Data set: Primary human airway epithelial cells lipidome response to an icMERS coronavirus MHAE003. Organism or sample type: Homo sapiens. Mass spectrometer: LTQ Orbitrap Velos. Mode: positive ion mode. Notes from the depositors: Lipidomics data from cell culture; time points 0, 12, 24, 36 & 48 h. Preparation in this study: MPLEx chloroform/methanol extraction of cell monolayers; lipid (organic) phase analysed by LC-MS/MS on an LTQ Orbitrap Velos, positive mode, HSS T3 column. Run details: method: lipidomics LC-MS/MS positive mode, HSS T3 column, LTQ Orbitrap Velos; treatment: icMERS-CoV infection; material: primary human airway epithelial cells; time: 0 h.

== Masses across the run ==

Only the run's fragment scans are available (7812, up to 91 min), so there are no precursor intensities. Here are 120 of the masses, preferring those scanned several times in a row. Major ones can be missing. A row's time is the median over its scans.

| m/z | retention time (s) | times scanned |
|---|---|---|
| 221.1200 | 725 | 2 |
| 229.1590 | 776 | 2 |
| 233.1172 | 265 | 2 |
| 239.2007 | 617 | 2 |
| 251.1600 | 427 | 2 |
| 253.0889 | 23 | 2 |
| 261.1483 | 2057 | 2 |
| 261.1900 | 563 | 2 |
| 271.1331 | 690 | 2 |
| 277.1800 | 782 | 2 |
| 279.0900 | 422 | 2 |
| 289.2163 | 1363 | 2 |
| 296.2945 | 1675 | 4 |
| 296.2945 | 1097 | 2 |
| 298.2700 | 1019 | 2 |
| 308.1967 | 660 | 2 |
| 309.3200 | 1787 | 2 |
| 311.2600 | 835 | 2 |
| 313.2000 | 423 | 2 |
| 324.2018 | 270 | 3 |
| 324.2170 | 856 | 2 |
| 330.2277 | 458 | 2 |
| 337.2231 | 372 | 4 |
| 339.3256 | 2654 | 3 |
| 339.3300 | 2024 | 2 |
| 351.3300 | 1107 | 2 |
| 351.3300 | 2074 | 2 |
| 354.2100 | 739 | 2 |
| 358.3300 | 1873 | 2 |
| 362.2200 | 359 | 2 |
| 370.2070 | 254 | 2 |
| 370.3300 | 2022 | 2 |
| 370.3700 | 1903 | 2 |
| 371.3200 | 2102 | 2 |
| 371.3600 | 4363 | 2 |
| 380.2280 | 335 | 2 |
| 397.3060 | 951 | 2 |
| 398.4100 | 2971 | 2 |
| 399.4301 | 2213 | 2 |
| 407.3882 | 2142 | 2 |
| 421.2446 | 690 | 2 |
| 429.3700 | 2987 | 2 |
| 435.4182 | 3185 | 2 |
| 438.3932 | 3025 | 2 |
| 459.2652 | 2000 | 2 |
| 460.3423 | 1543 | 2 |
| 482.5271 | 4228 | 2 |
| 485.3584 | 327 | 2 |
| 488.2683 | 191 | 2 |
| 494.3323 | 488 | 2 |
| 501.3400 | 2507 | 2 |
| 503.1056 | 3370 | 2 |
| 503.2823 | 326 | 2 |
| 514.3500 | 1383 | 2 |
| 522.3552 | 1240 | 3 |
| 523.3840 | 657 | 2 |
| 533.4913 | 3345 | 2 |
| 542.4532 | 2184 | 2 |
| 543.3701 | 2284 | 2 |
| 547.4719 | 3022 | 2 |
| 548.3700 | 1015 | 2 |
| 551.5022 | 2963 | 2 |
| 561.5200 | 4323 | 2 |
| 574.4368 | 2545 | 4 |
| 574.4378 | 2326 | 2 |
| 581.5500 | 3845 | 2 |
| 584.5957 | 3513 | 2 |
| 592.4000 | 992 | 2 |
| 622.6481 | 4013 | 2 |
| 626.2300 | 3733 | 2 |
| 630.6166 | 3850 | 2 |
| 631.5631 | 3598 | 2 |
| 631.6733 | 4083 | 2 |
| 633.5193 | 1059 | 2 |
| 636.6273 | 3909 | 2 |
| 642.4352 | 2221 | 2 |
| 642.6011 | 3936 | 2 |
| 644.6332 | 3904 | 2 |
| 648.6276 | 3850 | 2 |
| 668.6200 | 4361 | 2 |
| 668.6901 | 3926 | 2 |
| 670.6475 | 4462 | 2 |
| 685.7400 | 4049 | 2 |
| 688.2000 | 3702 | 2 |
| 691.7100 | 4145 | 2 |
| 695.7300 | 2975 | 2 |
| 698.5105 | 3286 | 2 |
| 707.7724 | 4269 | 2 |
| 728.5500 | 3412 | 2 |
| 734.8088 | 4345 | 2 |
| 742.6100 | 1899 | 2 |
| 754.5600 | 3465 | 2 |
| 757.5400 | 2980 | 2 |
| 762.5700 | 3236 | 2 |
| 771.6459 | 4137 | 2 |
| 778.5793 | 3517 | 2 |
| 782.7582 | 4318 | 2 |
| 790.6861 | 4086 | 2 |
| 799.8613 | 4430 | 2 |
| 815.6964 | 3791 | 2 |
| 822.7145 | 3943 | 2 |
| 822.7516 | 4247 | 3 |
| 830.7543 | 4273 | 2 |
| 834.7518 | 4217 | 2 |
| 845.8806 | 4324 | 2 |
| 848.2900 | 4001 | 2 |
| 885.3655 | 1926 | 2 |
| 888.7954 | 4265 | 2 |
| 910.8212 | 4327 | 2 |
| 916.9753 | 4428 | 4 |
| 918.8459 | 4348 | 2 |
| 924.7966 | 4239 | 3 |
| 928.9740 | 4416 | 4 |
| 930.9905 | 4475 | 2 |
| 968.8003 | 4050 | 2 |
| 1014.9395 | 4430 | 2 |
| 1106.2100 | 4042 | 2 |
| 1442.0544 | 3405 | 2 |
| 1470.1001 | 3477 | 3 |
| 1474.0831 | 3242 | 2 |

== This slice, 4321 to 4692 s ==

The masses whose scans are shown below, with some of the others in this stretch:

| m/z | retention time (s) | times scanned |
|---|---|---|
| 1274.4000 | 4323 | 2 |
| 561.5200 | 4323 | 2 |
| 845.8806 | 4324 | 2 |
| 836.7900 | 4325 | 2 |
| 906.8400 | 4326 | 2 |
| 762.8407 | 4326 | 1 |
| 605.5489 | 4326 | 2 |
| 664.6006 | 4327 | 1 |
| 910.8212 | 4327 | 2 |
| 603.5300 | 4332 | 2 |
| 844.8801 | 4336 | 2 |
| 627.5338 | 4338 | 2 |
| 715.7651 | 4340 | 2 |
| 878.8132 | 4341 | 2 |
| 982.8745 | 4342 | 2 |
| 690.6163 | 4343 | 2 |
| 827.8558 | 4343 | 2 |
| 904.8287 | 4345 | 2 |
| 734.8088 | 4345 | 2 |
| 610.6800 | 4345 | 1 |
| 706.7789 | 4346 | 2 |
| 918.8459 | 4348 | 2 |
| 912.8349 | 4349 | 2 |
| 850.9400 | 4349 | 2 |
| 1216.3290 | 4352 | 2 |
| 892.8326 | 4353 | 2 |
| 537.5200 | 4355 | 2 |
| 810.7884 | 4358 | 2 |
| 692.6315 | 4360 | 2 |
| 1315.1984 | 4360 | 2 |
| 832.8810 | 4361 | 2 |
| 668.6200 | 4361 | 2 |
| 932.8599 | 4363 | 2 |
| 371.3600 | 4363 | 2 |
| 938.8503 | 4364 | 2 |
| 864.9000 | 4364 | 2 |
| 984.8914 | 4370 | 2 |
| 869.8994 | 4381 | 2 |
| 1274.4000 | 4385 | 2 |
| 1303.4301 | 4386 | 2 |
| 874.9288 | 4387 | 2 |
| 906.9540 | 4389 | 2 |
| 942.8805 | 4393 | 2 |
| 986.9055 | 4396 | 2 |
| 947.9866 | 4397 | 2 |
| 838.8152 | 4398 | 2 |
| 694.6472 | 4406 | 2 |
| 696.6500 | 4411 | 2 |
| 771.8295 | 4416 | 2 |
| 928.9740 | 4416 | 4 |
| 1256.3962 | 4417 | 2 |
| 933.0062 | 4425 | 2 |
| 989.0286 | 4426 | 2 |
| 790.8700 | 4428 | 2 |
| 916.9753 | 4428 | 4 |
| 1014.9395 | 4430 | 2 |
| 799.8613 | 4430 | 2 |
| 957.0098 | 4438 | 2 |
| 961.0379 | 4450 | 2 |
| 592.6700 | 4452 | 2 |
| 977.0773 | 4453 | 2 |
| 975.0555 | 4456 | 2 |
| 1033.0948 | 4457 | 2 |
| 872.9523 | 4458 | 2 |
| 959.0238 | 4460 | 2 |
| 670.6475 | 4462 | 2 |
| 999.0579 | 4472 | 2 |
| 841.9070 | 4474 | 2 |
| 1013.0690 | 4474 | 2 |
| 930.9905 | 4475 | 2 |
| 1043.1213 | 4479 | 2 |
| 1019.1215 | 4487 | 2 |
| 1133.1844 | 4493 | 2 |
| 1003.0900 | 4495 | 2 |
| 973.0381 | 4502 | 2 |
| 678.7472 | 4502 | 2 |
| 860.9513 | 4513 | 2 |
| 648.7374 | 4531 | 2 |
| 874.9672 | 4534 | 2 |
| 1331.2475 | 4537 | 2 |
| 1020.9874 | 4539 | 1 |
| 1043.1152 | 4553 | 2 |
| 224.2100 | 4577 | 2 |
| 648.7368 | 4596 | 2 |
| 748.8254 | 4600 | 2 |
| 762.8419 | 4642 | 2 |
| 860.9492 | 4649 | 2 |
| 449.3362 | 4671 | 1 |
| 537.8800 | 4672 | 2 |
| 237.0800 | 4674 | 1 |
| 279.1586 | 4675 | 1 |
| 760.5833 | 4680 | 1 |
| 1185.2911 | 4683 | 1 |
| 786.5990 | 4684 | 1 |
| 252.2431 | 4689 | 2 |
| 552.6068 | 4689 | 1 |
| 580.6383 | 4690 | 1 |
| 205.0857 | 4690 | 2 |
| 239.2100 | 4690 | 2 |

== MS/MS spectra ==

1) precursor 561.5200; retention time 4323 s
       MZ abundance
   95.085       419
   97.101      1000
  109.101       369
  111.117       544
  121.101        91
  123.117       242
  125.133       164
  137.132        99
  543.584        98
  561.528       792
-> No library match. Formula candidates: C32H69N2O5+ 0.28; C37H69O3+ 0.25. By mass alone: 137.132 C10H17+, 125.133 C9H17+, 123.117 C9H15+, 121.101 C9H13+, 111.117 C8H15+, 109.101 C8H13+, 97.101 C7H13+, 95.085 C7H11+.

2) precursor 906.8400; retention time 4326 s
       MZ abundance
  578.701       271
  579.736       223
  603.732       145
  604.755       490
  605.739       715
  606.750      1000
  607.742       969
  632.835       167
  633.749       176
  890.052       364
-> Best ion formula, uncertain: C57H112NO6+. This scan alone may not settle the call.

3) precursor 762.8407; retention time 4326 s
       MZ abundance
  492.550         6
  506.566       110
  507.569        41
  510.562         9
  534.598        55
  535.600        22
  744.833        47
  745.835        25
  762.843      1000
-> Tentatively hexadecyl-hydroxy-dioctadecylazanium, CCCCCCCCCCCCCCCCCC[N+](O)(CCCCCCCCCCCCCCCC)CCCCCCCCCCCCCCCCCC or a related isomer (C52H108NO, [M]+). Confidence 0.69.
Peak formulas, by exact mass: 492.550 = C34H70N+ | 506.566 = C35H72N+ | 510.562 = C34H72NO+ | 534.598 = C37H76N+ | 744.833 = C52H106N+ (H2O lost) | 762.843 = precursor

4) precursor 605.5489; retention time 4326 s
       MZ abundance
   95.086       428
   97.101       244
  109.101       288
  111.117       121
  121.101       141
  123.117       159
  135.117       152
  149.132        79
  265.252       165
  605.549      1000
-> Composition C39H73O4+; not identified further. Confidence 0.96. Likely class: Glycerolipids.
Peak formulas, by exact mass: 95.086 = C7H11+ | 97.101 = C7H13+ | 109.101 = C8H13+ | 111.117 = C8H15+ | 121.101 = C9H13+ | 123.117 = C9H15+ | 135.117 = C10H15+ | 149.132 = C11H17+ | 265.252 = C18H33O+ | 605.549 = precursor

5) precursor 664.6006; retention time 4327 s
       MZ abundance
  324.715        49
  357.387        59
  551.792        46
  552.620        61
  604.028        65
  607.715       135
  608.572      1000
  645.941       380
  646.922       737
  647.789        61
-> Likely inorganic or metal-containing ion. This scan alone may not settle the call. Confidence 0.77.

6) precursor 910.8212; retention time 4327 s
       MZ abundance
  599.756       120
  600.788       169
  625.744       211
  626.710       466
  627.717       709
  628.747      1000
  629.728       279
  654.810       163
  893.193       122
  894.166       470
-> Best ion formula, uncertain: C59H108NO5+. This scan alone may not settle the call.

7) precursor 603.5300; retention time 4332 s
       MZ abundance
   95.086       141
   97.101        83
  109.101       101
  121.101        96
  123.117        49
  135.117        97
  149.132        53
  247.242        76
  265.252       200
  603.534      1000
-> Composition C39H71O4+; not identified further. Confidence 1.00. Likely class: Glycerolipids.
Peak formulas, by exact mass: 95.086 = C7H11+ | 97.101 = C7H13+ | 109.101 = C8H13+ | 121.101 = C9H13+ | 123.117 = C9H15+ | 135.117 = C10H15+ | 149.132 = C11H17+ | 247.242 = C18H31+ | 265.252 = C18H33O+ | 603.534 = precursor

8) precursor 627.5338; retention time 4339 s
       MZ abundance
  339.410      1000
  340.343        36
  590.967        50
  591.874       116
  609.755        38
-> Composition C41H71O4+; not identified further. This scan alone may not settle the call. Much of the strong signal is not assigned to this ion.

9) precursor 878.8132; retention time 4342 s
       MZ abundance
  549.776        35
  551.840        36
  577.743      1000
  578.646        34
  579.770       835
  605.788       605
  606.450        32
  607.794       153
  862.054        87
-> Composition C55H108NO6+; not identified further. This scan alone may not settle the call.

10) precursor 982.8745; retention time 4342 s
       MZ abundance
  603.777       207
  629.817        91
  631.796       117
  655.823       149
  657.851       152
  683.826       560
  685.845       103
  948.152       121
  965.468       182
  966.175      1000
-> Best ion formula, uncertain: C63H116NO6+. This scan alone may not settle the call. Much of the strong signal is not assigned to this ion.

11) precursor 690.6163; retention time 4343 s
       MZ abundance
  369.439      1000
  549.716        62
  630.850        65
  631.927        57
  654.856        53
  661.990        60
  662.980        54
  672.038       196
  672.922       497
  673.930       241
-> Best ion formula, uncertain: C47H80NO2+. This scan alone may not settle the call.

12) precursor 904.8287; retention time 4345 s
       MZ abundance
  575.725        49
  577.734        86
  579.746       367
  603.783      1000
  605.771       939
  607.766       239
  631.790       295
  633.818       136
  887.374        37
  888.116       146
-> Composition C57H110NO6+; not identified further. This scan alone may not settle the call.

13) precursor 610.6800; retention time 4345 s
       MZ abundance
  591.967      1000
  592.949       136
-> Likely inorganic or metal-containing ion. This scan alone may not settle the call. Confidence 0.78.

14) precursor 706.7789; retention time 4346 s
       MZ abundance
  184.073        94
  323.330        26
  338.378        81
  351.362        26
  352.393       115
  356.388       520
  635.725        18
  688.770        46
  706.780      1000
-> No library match. Formula candidates: C48H100NO+ 0.72. If C48H100NO+: fragments: 688.770 C48H98N+, 356.388 C23H50NO+, 352.393 C24H50N+, 351.362 C24H47O+, 338.378 C23H48N+, 323.330 C22H43O+.

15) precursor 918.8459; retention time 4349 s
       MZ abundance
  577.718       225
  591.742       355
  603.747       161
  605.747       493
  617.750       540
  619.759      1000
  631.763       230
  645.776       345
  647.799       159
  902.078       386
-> Best ion formula, uncertain: C58H112NO6+.

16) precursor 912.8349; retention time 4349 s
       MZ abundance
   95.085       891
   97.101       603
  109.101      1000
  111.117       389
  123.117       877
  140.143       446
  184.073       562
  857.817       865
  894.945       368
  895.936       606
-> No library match. No confident formula. By mass alone: 140.143 C9H18N+, 123.117 C9H15+, 111.117 C8H15+, 109.101 C8H13+, 97.101 C7H13+, 95.085 C7H11+.

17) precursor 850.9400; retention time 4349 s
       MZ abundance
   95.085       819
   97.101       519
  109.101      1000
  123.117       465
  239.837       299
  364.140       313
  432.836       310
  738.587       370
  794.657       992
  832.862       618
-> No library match. No confident formula. By mass alone: 123.117 C9H15+, 109.101 C8H13+, 97.101 C7H13+, 95.085 C7H11+.

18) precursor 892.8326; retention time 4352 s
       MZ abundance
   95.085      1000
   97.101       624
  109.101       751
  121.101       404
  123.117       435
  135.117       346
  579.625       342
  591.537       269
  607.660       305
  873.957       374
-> Best ion formula, uncertain: C56H110NO6+. Confidence 0.88. Likely class: Glycerolipids.
Peak formulas, by exact mass: 95.085 = C7H11+ | 97.101 = C7H13+ | 109.101 = C8H13+ | 121.101 = C9H13+ | 123.117 = C9H15+ | 135.117 = C10H15+ | 591.537 = C38H71O4+

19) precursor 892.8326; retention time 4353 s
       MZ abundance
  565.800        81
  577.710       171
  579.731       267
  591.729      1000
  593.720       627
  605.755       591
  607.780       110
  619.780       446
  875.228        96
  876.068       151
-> Best ion formula, uncertain: C56H110NO6+.

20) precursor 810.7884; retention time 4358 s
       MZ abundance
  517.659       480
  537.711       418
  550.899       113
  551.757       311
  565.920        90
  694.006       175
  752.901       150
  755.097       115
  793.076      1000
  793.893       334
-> Best ion formula, uncertain: C51H104NO5+. This scan alone may not settle the call.

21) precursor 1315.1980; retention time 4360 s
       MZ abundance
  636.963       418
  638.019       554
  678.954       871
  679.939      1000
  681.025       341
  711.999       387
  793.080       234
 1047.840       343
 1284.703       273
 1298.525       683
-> Best ion formula, uncertain: C90H156NO4+. Another ion of the same compound would help confirm this. Much of the strong signal is not assigned to this ion.

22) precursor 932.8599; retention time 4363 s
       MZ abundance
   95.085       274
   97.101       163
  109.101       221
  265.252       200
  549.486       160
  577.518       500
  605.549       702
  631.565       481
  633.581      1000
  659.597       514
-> Level 3: TG 56:2 | C59H110O6 | [M+NH4]+.
Peak formulas, by exact mass: 95.085 = C7H11+ | 97.101 = C7H13+ | 109.101 = C8H13+ | 265.252 = C18H33O+ | 549.486 = C35H65O4+ | 577.518 = C37H69O4+ | 605.549 = C39H73O4+ | 631.565 = C41H75O4+ | 633.581 = C41H77O4+ | 659.597 = C43H79O4+

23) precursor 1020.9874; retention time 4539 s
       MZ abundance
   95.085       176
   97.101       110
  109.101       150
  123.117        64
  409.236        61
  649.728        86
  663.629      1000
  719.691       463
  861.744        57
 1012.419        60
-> Level 3: TG 62:0 | C65H126O6 | [M+NH4]+.
Peak formulas, by exact mass: 95.085 = C7H11+ | 97.101 = C7H13+ | 109.101 = C8H13+ | 123.117 = C9H15+ | 663.629 = C43H83O4+ | 719.691 = C47H91O4+

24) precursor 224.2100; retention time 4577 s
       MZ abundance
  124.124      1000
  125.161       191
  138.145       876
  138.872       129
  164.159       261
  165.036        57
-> Composition C13H26N3+; not identified further. This scan alone may not settle the call. Much of the strong signal is not assigned to this ion.

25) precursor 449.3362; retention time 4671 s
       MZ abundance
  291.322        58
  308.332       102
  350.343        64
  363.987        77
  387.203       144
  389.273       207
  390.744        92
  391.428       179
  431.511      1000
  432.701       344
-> Best ion formula, uncertain: C26H45N2O4+. Much of the strong signal is not assigned to this ion.

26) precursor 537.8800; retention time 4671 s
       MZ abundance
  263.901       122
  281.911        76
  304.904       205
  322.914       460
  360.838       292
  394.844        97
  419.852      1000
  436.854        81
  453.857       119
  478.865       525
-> Likely inorganic or metal-containing ion. Confidence 0.80.

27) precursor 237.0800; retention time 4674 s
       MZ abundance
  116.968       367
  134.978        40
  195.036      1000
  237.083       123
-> Likely inorganic or metal-containing ion. Confidence 0.93.

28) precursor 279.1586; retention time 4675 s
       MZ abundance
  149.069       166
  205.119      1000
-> Best ion formula, uncertain: C16H23O4+. This scan alone may not settle the call. Much of the strong signal is not assigned to this ion.

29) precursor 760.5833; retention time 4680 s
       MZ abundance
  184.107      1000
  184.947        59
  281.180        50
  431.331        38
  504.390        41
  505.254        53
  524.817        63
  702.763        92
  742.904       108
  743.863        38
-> Best ion formula, uncertain: C42H83NO8P+. This scan alone may not settle the call. Much of the strong signal is not assigned to this ion.

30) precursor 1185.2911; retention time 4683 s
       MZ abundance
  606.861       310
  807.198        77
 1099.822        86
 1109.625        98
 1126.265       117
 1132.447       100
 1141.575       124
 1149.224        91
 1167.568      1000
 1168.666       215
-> Best ion formula, uncertain: C54H57O30+.

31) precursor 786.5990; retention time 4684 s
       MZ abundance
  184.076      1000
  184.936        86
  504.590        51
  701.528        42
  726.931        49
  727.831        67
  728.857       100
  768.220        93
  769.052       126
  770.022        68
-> Composition C44H85NO8P+; not identified further. Confidence 0.92. Likely class: Glycerophospholipids.
Peak formulas, by exact mass: 184.076 = C12H10NO+ | 701.528 = C43H74O5P+

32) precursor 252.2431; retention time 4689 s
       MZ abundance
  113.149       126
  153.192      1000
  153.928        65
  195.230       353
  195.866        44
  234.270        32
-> Composition C15H30N3+; not identified further. This scan alone may not settle the call. Much of the strong signal is not assigned to this ion.

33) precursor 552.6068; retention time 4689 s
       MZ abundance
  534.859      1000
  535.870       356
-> Best ion formula, uncertain: C37H78NO+. This scan alone may not settle the call.

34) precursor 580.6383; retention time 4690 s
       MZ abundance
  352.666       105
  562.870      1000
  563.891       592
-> Best ion formula, uncertain: C39H82NO+.

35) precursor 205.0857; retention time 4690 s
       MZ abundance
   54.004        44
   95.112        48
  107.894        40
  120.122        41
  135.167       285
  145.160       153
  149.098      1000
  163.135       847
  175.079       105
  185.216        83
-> Best ion formula, uncertain: C12H13O3+. Much of the strong signal is not assigned to this ion.

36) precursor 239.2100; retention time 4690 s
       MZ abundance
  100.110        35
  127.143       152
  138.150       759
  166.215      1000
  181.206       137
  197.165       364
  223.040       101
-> Composition C14H27N2O+; not identified further. This scan alone may not settle the call. Much of the strong signal is not assigned to this ion.

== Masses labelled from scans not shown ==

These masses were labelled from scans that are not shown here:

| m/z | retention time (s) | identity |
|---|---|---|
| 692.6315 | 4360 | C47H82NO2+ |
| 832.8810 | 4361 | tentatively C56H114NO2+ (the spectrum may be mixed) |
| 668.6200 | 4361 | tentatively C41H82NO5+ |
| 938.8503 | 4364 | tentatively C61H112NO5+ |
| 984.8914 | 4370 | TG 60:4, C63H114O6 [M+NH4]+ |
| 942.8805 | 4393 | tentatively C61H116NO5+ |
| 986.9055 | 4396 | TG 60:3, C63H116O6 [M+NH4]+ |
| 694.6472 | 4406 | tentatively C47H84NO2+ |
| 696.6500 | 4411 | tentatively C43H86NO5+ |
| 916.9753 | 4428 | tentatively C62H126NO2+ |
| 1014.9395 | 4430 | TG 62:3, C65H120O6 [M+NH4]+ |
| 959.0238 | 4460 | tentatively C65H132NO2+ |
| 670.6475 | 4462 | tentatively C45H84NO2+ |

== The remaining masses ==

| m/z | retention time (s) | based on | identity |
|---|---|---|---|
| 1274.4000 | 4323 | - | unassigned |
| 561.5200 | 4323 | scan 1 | unassigned |
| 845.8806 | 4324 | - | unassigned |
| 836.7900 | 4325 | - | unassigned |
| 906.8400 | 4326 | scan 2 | tentatively C57H112NO6+ |
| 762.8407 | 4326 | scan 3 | tentatively hexadecyl-hydroxy-dioctadecylazanium or an isomer, C52H108NO [M]+, usually a lab contaminant |
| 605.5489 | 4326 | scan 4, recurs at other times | C39H73O4+ (perhaps background, or a peak's tail) |
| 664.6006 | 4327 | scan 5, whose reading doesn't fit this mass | unassigned |
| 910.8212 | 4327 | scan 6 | tentatively C59H108NO5+ |
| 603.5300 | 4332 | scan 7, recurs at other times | C39H71O4+ (perhaps background, or a peak's tail) |
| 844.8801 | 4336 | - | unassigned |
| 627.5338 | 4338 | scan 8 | probably C41H71O4+ (the spectrum may be mixed) |
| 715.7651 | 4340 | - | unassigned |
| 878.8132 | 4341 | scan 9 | probably C55H108NO6+ |
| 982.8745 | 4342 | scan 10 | tentatively C63H116NO6+ (the spectrum may be mixed) |
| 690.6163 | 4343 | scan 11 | tentatively C47H80NO2+ |
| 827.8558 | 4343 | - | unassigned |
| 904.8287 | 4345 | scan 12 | probably C57H110NO6+ |
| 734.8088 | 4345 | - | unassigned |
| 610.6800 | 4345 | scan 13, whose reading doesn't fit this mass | unassigned |
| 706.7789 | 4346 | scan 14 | unassigned |
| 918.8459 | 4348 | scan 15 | tentatively C58H112NO6+ |
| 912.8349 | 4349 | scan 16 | unassigned |
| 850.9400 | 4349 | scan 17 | unassigned |
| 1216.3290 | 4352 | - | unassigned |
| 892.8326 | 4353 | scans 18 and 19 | tentatively C56H110NO6+ |
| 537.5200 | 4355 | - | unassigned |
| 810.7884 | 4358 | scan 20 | tentatively C51H104NO5+ |
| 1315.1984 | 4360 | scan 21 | tentatively C90H156NO4+ (the spectrum may be mixed) |
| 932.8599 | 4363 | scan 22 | TG 56:2, C59H110O6 [M+NH4]+ |
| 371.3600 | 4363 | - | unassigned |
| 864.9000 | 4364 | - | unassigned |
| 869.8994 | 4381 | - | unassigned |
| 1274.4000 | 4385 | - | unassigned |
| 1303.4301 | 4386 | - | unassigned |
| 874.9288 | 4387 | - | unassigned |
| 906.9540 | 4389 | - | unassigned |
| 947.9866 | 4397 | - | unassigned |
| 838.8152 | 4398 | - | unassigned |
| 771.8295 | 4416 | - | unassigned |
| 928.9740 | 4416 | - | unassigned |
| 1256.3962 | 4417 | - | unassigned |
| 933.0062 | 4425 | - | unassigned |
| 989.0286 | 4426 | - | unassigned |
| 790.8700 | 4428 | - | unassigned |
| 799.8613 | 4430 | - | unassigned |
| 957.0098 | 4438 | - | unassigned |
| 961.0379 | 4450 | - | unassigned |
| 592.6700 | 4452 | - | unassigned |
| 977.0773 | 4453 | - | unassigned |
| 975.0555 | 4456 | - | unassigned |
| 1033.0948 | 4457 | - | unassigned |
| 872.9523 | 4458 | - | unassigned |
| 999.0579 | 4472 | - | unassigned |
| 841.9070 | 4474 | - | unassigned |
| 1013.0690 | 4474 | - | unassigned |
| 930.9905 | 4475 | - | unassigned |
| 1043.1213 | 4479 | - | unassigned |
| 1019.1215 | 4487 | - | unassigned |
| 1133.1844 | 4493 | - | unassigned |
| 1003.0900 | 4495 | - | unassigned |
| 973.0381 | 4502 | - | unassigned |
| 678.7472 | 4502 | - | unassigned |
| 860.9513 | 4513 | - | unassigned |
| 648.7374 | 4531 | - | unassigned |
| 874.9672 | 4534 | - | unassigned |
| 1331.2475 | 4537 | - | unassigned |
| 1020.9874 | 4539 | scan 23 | TG 62:0, C65H126O6 [M+NH4]+ |
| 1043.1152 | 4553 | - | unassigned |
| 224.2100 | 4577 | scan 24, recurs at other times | probably C13H26N3+ (the spectrum may be mixed) (perhaps background, or a peak's tail) |
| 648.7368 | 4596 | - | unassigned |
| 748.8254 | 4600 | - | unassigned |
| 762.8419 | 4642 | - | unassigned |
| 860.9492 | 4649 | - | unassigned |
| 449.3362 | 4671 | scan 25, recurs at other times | tentatively C26H45N2O4+ (the spectrum may be mixed) (perhaps background, or a peak's tail) |
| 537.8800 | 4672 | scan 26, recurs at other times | probably an inorganic or metal-containing ion (perhaps background, or a peak's tail) |
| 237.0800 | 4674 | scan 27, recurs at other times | probably an inorganic or metal-containing ion (perhaps background, or a peak's tail) |
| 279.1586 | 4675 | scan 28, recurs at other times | tentatively C16H23O4+ (the spectrum may be mixed) (perhaps background, or a peak's tail) |
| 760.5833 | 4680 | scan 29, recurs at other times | tentatively C42H83NO8P+ (the spectrum may be mixed) (perhaps background, or a peak's tail) |
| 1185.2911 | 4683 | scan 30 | tentatively C54H57O30+ |
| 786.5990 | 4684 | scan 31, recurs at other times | C44H85NO8P+ (perhaps background, or a peak's tail) |
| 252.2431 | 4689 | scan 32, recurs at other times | probably C15H30N3+ (the spectrum may be mixed) (perhaps background, or a peak's tail) |
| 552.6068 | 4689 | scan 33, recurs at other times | tentatively C37H78NO+ (perhaps background, or a peak's tail) |
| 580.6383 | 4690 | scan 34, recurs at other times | tentatively C39H82NO+ (perhaps background, or a peak's tail) |
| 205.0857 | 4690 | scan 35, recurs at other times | tentatively C12H13O3+ (the spectrum may be mixed) (perhaps background, or a peak's tail) |
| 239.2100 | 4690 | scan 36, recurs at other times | probably C14H27N2O+ (the spectrum may be mixed) (perhaps background, or a peak's tail) |